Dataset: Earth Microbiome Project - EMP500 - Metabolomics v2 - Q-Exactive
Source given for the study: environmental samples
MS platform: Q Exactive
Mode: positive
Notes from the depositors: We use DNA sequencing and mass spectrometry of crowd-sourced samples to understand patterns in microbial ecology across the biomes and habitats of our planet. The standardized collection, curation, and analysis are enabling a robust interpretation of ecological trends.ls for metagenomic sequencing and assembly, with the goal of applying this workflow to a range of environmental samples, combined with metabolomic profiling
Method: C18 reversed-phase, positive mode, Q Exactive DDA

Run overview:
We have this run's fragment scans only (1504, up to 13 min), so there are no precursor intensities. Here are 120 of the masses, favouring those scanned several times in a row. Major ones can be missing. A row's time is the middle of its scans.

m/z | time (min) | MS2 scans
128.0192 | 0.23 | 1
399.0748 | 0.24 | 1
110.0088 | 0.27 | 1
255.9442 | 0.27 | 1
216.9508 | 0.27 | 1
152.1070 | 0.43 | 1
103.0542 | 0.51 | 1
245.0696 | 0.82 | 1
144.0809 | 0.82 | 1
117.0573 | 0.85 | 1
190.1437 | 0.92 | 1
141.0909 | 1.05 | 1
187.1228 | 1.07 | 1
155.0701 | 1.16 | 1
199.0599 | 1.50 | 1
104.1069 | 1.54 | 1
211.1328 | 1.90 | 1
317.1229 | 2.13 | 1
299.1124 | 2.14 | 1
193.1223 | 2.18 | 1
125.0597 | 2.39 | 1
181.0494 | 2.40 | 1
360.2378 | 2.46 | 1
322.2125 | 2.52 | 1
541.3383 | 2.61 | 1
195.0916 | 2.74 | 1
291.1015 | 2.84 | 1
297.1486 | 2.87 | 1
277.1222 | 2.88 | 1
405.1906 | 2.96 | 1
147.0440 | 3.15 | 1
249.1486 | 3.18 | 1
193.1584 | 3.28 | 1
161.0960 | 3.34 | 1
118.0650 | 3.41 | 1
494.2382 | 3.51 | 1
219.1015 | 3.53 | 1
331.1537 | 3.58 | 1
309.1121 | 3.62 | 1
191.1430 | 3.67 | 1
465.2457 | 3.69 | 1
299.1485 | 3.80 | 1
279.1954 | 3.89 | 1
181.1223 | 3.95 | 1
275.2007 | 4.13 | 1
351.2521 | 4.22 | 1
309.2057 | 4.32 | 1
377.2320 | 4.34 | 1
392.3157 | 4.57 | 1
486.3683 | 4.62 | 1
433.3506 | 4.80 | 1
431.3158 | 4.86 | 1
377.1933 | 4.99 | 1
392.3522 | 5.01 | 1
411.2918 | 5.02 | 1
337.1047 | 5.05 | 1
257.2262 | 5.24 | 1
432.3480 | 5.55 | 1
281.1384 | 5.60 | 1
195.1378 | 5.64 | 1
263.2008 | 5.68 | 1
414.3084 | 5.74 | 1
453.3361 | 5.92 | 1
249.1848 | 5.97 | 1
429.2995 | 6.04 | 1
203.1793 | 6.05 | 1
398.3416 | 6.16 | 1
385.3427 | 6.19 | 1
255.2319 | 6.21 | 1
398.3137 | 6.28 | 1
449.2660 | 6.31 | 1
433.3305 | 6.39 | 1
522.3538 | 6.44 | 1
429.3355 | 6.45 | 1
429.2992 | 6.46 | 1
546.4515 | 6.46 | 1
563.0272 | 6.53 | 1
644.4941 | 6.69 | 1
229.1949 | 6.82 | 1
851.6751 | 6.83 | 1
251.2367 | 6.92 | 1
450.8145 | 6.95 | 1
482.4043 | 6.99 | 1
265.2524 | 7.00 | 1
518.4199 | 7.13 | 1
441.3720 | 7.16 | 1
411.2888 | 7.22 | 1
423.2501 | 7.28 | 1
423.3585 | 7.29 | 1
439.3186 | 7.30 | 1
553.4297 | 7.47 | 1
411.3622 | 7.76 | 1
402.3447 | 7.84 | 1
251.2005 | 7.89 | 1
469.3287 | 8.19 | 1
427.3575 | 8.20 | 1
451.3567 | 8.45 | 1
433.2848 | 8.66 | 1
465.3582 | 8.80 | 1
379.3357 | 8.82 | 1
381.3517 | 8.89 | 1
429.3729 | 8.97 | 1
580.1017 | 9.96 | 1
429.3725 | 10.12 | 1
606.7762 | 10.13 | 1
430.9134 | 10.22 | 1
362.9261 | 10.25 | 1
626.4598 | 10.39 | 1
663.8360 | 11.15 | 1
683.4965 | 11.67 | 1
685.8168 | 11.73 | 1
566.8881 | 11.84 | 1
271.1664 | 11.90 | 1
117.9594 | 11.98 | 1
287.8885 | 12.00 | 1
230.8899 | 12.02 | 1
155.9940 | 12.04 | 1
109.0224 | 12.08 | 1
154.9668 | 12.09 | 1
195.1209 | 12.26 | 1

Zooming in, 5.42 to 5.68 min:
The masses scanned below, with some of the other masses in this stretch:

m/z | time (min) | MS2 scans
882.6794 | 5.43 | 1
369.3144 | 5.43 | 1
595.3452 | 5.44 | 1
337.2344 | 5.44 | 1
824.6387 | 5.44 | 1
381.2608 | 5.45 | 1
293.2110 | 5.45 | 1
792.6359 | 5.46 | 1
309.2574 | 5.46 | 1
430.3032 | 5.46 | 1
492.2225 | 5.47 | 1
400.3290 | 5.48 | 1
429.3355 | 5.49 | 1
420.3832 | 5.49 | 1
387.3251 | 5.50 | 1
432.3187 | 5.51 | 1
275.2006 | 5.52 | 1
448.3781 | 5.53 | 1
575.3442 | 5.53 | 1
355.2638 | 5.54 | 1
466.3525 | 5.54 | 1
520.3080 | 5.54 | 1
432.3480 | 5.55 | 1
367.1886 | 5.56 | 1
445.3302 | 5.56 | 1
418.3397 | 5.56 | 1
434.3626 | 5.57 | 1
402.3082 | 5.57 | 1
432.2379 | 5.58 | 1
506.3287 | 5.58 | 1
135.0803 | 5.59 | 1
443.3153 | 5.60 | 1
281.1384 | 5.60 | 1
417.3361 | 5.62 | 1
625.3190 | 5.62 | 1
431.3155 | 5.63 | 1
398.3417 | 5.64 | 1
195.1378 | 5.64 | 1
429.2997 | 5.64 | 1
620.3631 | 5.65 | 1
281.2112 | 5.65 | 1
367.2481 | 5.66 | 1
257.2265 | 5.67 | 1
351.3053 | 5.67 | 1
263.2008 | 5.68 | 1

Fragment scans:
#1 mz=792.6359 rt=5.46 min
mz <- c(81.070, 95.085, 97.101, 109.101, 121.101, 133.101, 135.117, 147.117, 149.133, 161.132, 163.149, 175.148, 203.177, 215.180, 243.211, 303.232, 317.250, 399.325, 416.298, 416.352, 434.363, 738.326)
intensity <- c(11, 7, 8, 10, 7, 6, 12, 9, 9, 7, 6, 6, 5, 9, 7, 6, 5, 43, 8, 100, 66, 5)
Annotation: By mass alone: 163.149 C12H19+, 161.132 C12H17+, 149.133 C11H17+, 147.117 C11H15+, 135.117 C10H15+, 109.101 C8H13+, 97.101 C7H13+, 95.085 C7H11+, 81.070 C6H9+. Formula: undetermined. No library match.

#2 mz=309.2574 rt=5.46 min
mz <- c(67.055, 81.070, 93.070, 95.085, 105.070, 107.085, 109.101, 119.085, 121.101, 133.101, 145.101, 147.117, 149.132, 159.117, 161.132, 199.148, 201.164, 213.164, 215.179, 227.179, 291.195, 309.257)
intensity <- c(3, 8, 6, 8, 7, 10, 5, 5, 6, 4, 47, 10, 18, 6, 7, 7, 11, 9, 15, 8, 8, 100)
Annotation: Tentative composition C23H33+. The call may need more than this one scan.
Peak formulas, by exact mass: 309.257 = C23H33+ precursor; 227.179 = C17H23+ loss of C6H10; 215.179 = C16H23+ loss of C7H10; 213.164 = C16H21+ loss of C7H12; 201.164 = C15H21+; 199.148 = C15H19+; 161.132 = C12H17+; 159.117 = C12H15+; 149.132 = C11H17+; 147.117 = C11H15+; 145.101 = C11H13+; 119.085 = C9H11+; 109.101 = C8H13+; 107.085 = C8H11+; 105.070 = C8H9+; 95.085 = C7H11+; 93.070 = C7H9+; 81.070 = C6H9+; 67.055 = C5H7+

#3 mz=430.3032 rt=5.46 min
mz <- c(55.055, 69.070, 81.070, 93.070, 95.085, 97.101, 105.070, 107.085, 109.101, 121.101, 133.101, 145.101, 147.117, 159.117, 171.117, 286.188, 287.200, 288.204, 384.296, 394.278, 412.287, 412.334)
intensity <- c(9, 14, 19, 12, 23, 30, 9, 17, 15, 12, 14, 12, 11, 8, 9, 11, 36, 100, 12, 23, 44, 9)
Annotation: Tentative composition C27H41O4+. What was isolated is the M+1 isotope of that ion.

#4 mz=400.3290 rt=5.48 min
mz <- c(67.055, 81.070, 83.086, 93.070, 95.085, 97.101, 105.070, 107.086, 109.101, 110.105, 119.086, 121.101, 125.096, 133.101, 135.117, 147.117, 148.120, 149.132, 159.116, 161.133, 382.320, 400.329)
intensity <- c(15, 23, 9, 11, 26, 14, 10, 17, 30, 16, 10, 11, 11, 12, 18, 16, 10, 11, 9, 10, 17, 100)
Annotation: The ion is C27H43O2+. Class: Steroids and steroid derivatives. What was isolated is the M+1 isotope of that ion.

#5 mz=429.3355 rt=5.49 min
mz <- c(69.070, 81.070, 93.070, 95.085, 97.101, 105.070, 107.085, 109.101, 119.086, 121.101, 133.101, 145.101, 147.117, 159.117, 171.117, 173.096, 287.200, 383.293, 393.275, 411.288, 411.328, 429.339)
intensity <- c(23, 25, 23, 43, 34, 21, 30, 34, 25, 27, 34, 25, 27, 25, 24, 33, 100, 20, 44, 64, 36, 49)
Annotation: Tentative composition C28H45O3+. Class: Steroids and steroid derivatives.
Peak formulas, by exact mass: 429.339 = C28H45O3+ precursor; 287.200 = C19H27O2+; 173.096 = C12H13O+; 171.117 = C13H15+; 159.117 = C12H15+; 147.117 = C11H15+; 145.101 = C11H13+; 119.086 = C9H11+; 109.101 = C8H13+; 107.085 = C8H11+; 105.070 = C8H9+; 97.101 = C7H13+; 95.085 = C7H11+; 93.070 = C7H9+; 81.070 = C6H9+; 69.070 = C5H9+

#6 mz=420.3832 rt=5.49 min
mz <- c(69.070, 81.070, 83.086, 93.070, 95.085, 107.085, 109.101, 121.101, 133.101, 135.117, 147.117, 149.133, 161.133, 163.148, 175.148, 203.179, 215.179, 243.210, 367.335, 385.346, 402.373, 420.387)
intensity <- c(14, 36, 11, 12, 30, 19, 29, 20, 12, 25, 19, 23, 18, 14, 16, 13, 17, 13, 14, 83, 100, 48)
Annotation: The ion is C27H50NO2+. Class: Steroids and steroid derivatives.
Peak formulas, by exact mass: 420.387 = C27H50NO2+ precursor; 402.373 = C27H48NO+ loss of H2O; 385.346 = C27H45O+ loss of H2O + NH3; 367.335 = C27H43+ loss of 2 H2O + NH3; 215.179 = C16H23+; 203.179 = C15H23+; 175.148 = C13H19+; 163.148 = C12H19+; 161.133 = C12H17+; 149.133 = C11H17+; 147.117 = C11H15+; 135.117 = C10H15+; 109.101 = C8H13+; 107.085 = C8H11+; 95.085 = C7H11+; 93.070 = C7H9+; 83.086 = C6H11+; 81.070 = C6H9+; 69.070 = C5H9+

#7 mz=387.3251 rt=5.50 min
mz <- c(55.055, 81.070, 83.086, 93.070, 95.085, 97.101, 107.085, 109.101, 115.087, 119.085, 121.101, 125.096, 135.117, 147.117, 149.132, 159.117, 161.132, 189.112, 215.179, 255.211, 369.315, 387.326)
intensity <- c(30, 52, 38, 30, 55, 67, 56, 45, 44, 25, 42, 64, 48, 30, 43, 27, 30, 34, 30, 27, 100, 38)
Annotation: Neutral losses: H2O to 369.315. By mass alone: 161.132 C12H17+, 159.117 C12H15+, 149.132 C11H17+, 147.117 C11H15+, 135.117 C10H15+, 125.096 C8H13O+, 119.085 C9H11+, 115.087 C5H11N2O+, 109.101 C8H13+, 107.085 C8H11+, 97.101 C7H13+, 95.085 C7H11+, 93.070 C7H9+, 83.086 C6H11+, 81.070 C6H9+, 55.055 C4H7+. Formula: undetermined. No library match.

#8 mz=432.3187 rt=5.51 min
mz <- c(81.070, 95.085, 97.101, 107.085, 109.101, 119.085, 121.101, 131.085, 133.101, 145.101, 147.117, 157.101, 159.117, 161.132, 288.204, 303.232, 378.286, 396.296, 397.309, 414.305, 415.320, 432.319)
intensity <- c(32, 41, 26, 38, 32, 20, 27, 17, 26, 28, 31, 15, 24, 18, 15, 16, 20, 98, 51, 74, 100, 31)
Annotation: Tentative composition C27H43O4+. What was isolated is the M+1 isotope of that ion.

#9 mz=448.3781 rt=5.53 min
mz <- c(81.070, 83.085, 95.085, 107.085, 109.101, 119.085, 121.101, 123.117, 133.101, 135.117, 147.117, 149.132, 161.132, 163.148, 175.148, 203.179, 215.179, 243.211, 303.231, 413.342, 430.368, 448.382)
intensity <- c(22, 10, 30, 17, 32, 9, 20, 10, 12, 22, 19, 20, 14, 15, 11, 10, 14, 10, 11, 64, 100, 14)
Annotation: The ion is C28H50NO3+. Class: Steroids and steroid derivatives.
Peak formulas, by exact mass: 448.382 = C28H50NO3+ precursor; 430.368 = C28H48NO2+ loss of H2O; 413.342 = C28H45O2+ loss of H2O + NH3; 303.231 = C20H31O2+; 243.211 = C18H27+; 215.179 = C16H23+; 203.179 = C15H23+; 175.148 = C13H19+; 163.148 = C12H19+; 161.132 = C12H17+; 149.132 = C11H17+; 147.117 = C11H15+; 135.117 = C10H15+; 123.117 = C9H15+; 119.085 = C9H11+; 109.101 = C8H13+; 107.085 = C8H11+; 95.085 = C7H11+; 83.085 = C6H11+; 81.070 = C6H9+

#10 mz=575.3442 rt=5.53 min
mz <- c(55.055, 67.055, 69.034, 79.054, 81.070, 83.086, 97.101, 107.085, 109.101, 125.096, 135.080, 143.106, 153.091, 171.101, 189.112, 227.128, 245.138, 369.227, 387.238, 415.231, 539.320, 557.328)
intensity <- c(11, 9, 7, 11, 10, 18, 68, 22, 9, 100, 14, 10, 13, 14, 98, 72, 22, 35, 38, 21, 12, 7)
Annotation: Tentative composition C29H51O11+.
Peak formulas, by exact mass: 539.320 = C29H47O9+ loss of 2 H2O; 415.231 = C21H35O8+; 387.238 = C20H35O7+; 369.227 = C20H33O6+; 245.138 = C12H21O5+; 227.128 = C12H19O4+; 189.112 = C9H17O4+; 171.101 = C9H15O3+; 153.091 = C9H13O2+; 143.106 = C8H15O2+; 135.080 = C9H11O+; 125.096 = C8H13O+; 109.101 = C8H13+; 107.085 = C8H11+; 97.101 = C7H13+; 83.086 = C6H11+; 81.070 = C6H9+; 79.054 = C6H7+; 69.034 = C4H5O+; 67.055 = C5H7+; 55.055 = C4H7+

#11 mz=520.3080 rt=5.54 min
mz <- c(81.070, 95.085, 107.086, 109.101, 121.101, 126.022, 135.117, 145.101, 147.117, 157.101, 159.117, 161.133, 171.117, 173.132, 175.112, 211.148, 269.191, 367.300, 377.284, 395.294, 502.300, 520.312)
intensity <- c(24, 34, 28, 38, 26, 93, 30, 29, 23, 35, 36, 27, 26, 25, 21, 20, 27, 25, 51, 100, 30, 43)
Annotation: Tentative composition C29H46NO5S+. A better scan would help confirm this.
Peak formulas, by exact mass: 520.312 = C29H46NO5S+ precursor; 502.300 = C29H44NO4S+ loss of H2O; 395.294 = C27H39O2+; 377.284 = C27H37O+; 367.300 = C26H39O+; 269.191 = C19H25O+; 211.148 = C16H19+; 175.112 = C12H15O+; 173.132 = C13H17+; 171.117 = C13H15+; 161.133 = C12H17+; 159.117 = C12H15+; 157.101 = C12H13+; 147.117 = C11H15+; 145.101 = C11H13+; 135.117 = C10H15+; 126.022 = C2H8NO3S+; 109.101 = C8H13+; 107.086 = C8H11+; 95.085 = C7H11+; 81.070 = C6H9+

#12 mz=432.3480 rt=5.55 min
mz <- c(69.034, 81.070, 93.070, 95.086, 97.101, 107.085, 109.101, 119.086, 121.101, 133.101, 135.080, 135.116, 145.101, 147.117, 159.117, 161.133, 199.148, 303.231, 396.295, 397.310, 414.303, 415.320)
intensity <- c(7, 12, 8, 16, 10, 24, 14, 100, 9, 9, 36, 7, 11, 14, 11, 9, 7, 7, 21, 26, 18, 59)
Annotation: Tentative composition C27H46NO3+.
Peak formulas, by exact mass: 415.320 = C27H43O3+ loss of NH3; 397.310 = C27H41O2+ loss of H2O + NH3; 303.231 = C20H31O2+; 199.148 = C15H19+; 161.133 = C12H17+; 159.117 = C12H15+; 147.117 = C11H15+; 145.101 = C11H13+; 135.116 = C10H15+; 135.080 = C9H11O+; 119.086 = C9H11+; 109.101 = C8H13+; 107.085 = C8H11+; 97.101 = C7H13+; 95.086 = C7H11+; 93.070 = C7H9+; 81.070 = C6H9+; 69.034 = C4H5O+

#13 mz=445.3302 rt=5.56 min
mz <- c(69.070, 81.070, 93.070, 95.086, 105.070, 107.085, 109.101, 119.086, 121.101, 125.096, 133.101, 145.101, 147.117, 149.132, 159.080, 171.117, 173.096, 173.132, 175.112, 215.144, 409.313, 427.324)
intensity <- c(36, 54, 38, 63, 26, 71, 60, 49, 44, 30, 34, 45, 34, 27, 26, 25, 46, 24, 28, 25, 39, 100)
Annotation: By mass alone: 173.132 C13H17+, 171.117 C13H15+, 159.080 C11H11O+, 149.132 C11H17+, 147.117 C11H15+, 145.101 C11H13+, 125.096 C8H13O+, 119.086 C9H11+, 109.101 C8H13+, 107.085 C8H11+, 105.070 C8H9+, 95.086 C7H11+, 93.070 C7H9+, 81.070 C6H9+, 69.070 C5H9+. Formula: undetermined. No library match.

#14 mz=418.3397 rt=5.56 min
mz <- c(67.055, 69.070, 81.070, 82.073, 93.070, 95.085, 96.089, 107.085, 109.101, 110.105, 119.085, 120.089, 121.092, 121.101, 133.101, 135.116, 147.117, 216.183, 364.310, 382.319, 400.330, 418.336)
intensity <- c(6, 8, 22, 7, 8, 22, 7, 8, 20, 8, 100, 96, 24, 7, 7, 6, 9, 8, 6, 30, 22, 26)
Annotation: The ion is C27H45O3+. What was isolated is the M+1 isotope of that ion.

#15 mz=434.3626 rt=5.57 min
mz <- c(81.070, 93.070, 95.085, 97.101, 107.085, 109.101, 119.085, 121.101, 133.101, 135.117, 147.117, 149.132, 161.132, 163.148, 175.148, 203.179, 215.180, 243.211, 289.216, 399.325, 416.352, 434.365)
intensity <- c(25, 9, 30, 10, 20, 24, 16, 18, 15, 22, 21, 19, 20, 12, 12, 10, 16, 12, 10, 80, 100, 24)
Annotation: The ion is C27H48NO3+. Class: Steroids and steroid derivatives.
Peak formulas, by exact mass: 434.365 = C27H48NO3+ precursor; 416.352 = C27H46NO2+ loss of H2O; 399.325 = C27H43O2+ loss of H2O + NH3; 289.216 = C19H29O2+; 243.211 = C18H27+; 215.180 = C16H23+; 203.179 = C15H23+; 175.148 = C13H19+; 163.148 = C12H19+; 161.132 = C12H17+; 149.132 = C11H17+; 147.117 = C11H15+; 135.117 = C10H15+; 119.085 = C9H11+; 109.101 = C8H13+; 107.085 = C8H11+; 97.101 = C7H13+; 95.085 = C7H11+; 93.070 = C7H9+; 81.070 = C6H9+

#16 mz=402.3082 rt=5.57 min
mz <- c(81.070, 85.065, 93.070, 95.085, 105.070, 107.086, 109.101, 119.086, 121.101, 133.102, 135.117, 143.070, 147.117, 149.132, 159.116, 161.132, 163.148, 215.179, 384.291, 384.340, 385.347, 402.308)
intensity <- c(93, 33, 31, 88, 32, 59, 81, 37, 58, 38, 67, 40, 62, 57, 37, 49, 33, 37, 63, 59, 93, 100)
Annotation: The ion is C26H41O3+. What was isolated is the M+1 isotope of that ion.

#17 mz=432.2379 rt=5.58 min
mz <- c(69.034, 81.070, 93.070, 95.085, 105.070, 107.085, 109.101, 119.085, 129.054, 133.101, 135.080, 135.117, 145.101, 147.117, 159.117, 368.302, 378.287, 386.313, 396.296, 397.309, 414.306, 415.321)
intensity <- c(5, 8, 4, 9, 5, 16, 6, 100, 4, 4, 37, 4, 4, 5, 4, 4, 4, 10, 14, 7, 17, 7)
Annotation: Tentative composition C24H34NO6+.
Peak formulas, by exact mass: 147.117 = C11H15+; 135.080 = C9H11O+; 119.085 = C9H11+; 109.101 = C8H13+; 107.085 = C8H11+; 105.070 = C8H9+; 95.085 = C7H11+; 93.070 = C7H9+; 81.070 = C6H9+; 69.034 = C4H5O+

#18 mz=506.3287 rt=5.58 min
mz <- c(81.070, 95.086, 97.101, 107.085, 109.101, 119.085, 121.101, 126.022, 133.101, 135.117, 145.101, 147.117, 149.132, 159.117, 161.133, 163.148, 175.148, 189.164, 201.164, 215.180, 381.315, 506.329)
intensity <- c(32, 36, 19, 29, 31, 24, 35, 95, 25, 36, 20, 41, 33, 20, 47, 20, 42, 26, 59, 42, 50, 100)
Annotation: Level 3: related to the [M+H-2H2O]+ ion of (((7a,12b)-7,12-dihydroxy-24-oxocholan-24-yl)amino)ethanesulfonic acid, CC(CCC(=O)NCCS(=O)(=O)O)C1CCC2C3C(O)CC4CCCCC4(C)C3CC(O)C12C, with +C3H6 (+42.0470 Da). 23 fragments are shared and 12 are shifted. Ion formula C29H48NO4S+. Treat the relationship as a lead only.
Peak formulas, by exact mass: 506.329 = C29H48NO4S+ precursor; 381.315 = C27H41O+; 215.180 = C16H23+; 201.164 = C15H21+; 189.164 = C14H21+; 175.148 = C13H19+; 163.148 = C12H19+; 161.133 = C12H17+; 159.117 = C12H15+; 149.132 = C11H17+; 147.117 = C11H15+; 145.101 = C11H13+; 135.117 = C10H15+; 126.022 = C2H8NO3S+; 119.085 = C9H11+; 109.101 = C8H13+; 107.085 = C8H11+; 97.101 = C7H13+; 95.086 = C7H11+; 81.070 = C6H9+

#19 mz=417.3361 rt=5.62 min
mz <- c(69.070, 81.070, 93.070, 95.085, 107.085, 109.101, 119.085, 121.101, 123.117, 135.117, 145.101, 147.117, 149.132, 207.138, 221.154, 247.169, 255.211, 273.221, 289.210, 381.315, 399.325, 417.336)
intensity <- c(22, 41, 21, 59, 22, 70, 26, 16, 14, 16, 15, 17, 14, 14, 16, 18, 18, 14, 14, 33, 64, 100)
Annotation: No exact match. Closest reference: 22R-hydroxycholesterol (LMST01010086), CC(C)CCC(O)C(C)C1CCC2C3CC=C4CC(O)CCC4(C)C3CCC12C ([M+H-H2O]+ 385.3465), shifted by +31.9898 (+O2). (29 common, 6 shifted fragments) That gives C27H45O3+. Reads as two more oxygens. The scaffold is a hypothesis.
Peak formulas, by exact mass: 417.336 = C27H45O3+ precursor; 399.325 = C27H43O2+ loss of H2O; 255.211 = C19H27+; 247.169 = C16H23O2+; 221.154 = C14H21O2+; 207.138 = C13H19O2+; 149.132 = C11H17+; 147.117 = C11H15+; 145.101 = C11H13+; 135.117 = C10H15+; 123.117 = C9H15+; 119.085 = C9H11+; 109.101 = C8H13+; 107.085 = C8H11+; 95.085 = C7H11+; 93.070 = C7H9+; 81.070 = C6H9+; 69.070 = C5H9+

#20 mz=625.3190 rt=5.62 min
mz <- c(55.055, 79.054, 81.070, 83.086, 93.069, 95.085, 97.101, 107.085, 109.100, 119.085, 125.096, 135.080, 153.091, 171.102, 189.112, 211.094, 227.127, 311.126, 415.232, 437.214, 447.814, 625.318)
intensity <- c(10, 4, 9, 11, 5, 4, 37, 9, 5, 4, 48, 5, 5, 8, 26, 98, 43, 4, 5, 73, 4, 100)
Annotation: Tentative composition C30H50NaO12+.
Peak formulas, by exact mass: 625.318 = C30H50NaO12+ precursor; 437.214 = C21H34NaO8+; 415.232 = C21H35O8+; 227.127 = C12H19O4+; 211.094 = C9H16NaO4+; 189.112 = C9H17O4+; 171.102 = C9H15O3+; 153.091 = C9H13O2+; 135.080 = C9H11O+; 125.096 = C8H13O+; 119.085 = C9H11+; 109.100 = C8H13+; 107.085 = C8H11+; 97.101 = C7H13+; 95.085 = C7H11+; 93.069 = C7H9+; 83.086 = C6H11+; 81.070 = C6H9+; 79.054 = C6H7+; 55.055 = C4H7+

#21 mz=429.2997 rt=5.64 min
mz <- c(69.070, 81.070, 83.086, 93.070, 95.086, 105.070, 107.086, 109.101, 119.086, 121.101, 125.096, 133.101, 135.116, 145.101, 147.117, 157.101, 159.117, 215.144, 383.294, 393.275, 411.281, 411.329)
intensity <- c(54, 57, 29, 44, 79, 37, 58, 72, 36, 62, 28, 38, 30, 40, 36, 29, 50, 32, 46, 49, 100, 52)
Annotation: Neutral losses: CH2O2 to 383.294. By mass alone: 159.117 C12H15+, 157.101 C12H13+, 147.117 C11H15+, 145.101 C11H13+, 135.116 C10H15+, 125.096 C8H13O+, 119.086 C9H11+, 109.101 C8H13+, 107.086 C8H11+, 105.070 C8H9+, 95.086 C7H11+, 93.070 C7H9+, 83.086 C6H11+, 81.070 C6H9+, 69.070 C5H9+. Formula: undetermined. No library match.

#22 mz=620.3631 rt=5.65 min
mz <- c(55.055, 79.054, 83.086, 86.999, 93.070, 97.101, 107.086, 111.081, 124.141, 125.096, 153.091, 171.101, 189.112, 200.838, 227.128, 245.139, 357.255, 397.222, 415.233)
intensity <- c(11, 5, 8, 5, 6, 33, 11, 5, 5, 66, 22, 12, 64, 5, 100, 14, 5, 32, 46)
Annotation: Tentative composition C30H54NO12+.
Peak formulas, by exact mass: 415.233 = C21H35O8+; 397.222 = C21H33O7+; 245.139 = C12H21O5+; 227.128 = C12H19O4+; 189.112 = C9H17O4+; 171.101 = C9H15O3+; 153.091 = C9H13O2+; 125.096 = C8H13O+; 111.081 = C7H11O+; 107.086 = C8H11+; 97.101 = C7H13+; 93.070 = C7H9+; 83.086 = C6H11+; 79.054 = C6H7+; 55.055 = C4H7+

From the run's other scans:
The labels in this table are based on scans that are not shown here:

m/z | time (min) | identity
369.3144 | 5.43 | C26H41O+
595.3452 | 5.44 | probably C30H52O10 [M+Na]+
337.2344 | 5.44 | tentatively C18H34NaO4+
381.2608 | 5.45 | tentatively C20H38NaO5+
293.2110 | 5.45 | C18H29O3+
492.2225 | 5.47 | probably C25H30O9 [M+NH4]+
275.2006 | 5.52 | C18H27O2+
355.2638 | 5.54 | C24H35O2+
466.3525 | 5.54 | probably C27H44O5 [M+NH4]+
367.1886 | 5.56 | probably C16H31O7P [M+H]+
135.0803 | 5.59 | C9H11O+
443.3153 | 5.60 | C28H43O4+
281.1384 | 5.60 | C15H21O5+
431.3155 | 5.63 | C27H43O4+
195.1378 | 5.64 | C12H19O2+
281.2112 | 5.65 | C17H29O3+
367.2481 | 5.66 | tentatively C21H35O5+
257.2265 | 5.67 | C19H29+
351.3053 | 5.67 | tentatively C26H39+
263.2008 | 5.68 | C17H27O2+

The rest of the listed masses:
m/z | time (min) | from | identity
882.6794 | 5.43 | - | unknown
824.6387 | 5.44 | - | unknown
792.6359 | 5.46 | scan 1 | unknown
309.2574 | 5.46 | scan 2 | tentatively C23H33+
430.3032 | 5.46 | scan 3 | perhaps an isotope peak of C27H41O4+
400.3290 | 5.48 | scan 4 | perhaps an isotope peak of C27H43O2+
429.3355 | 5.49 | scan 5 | tentatively C28H45O3+
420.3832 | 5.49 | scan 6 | C27H50NO2+
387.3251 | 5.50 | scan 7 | unknown
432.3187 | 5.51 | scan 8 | perhaps an isotope peak of C27H43O4+
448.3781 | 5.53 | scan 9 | C28H50NO3+
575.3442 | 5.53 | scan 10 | tentatively C29H51O11+
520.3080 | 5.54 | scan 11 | tentatively C29H46NO5S+
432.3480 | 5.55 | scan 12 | tentatively C27H46NO3+
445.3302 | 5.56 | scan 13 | unknown
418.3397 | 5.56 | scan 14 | perhaps an isotope peak of C27H45O3+
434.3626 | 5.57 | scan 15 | C27H48NO3+
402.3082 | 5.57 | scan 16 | perhaps an isotope peak of C26H41O3+
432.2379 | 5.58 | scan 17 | tentatively C24H34NO6+
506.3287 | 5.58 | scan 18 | C29H48NO4S+
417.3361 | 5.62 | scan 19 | C27H45O3+
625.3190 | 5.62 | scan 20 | tentatively C30H50NaO12+
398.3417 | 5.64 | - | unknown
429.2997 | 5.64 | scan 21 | unknown
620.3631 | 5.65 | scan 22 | tentatively C30H54NO12+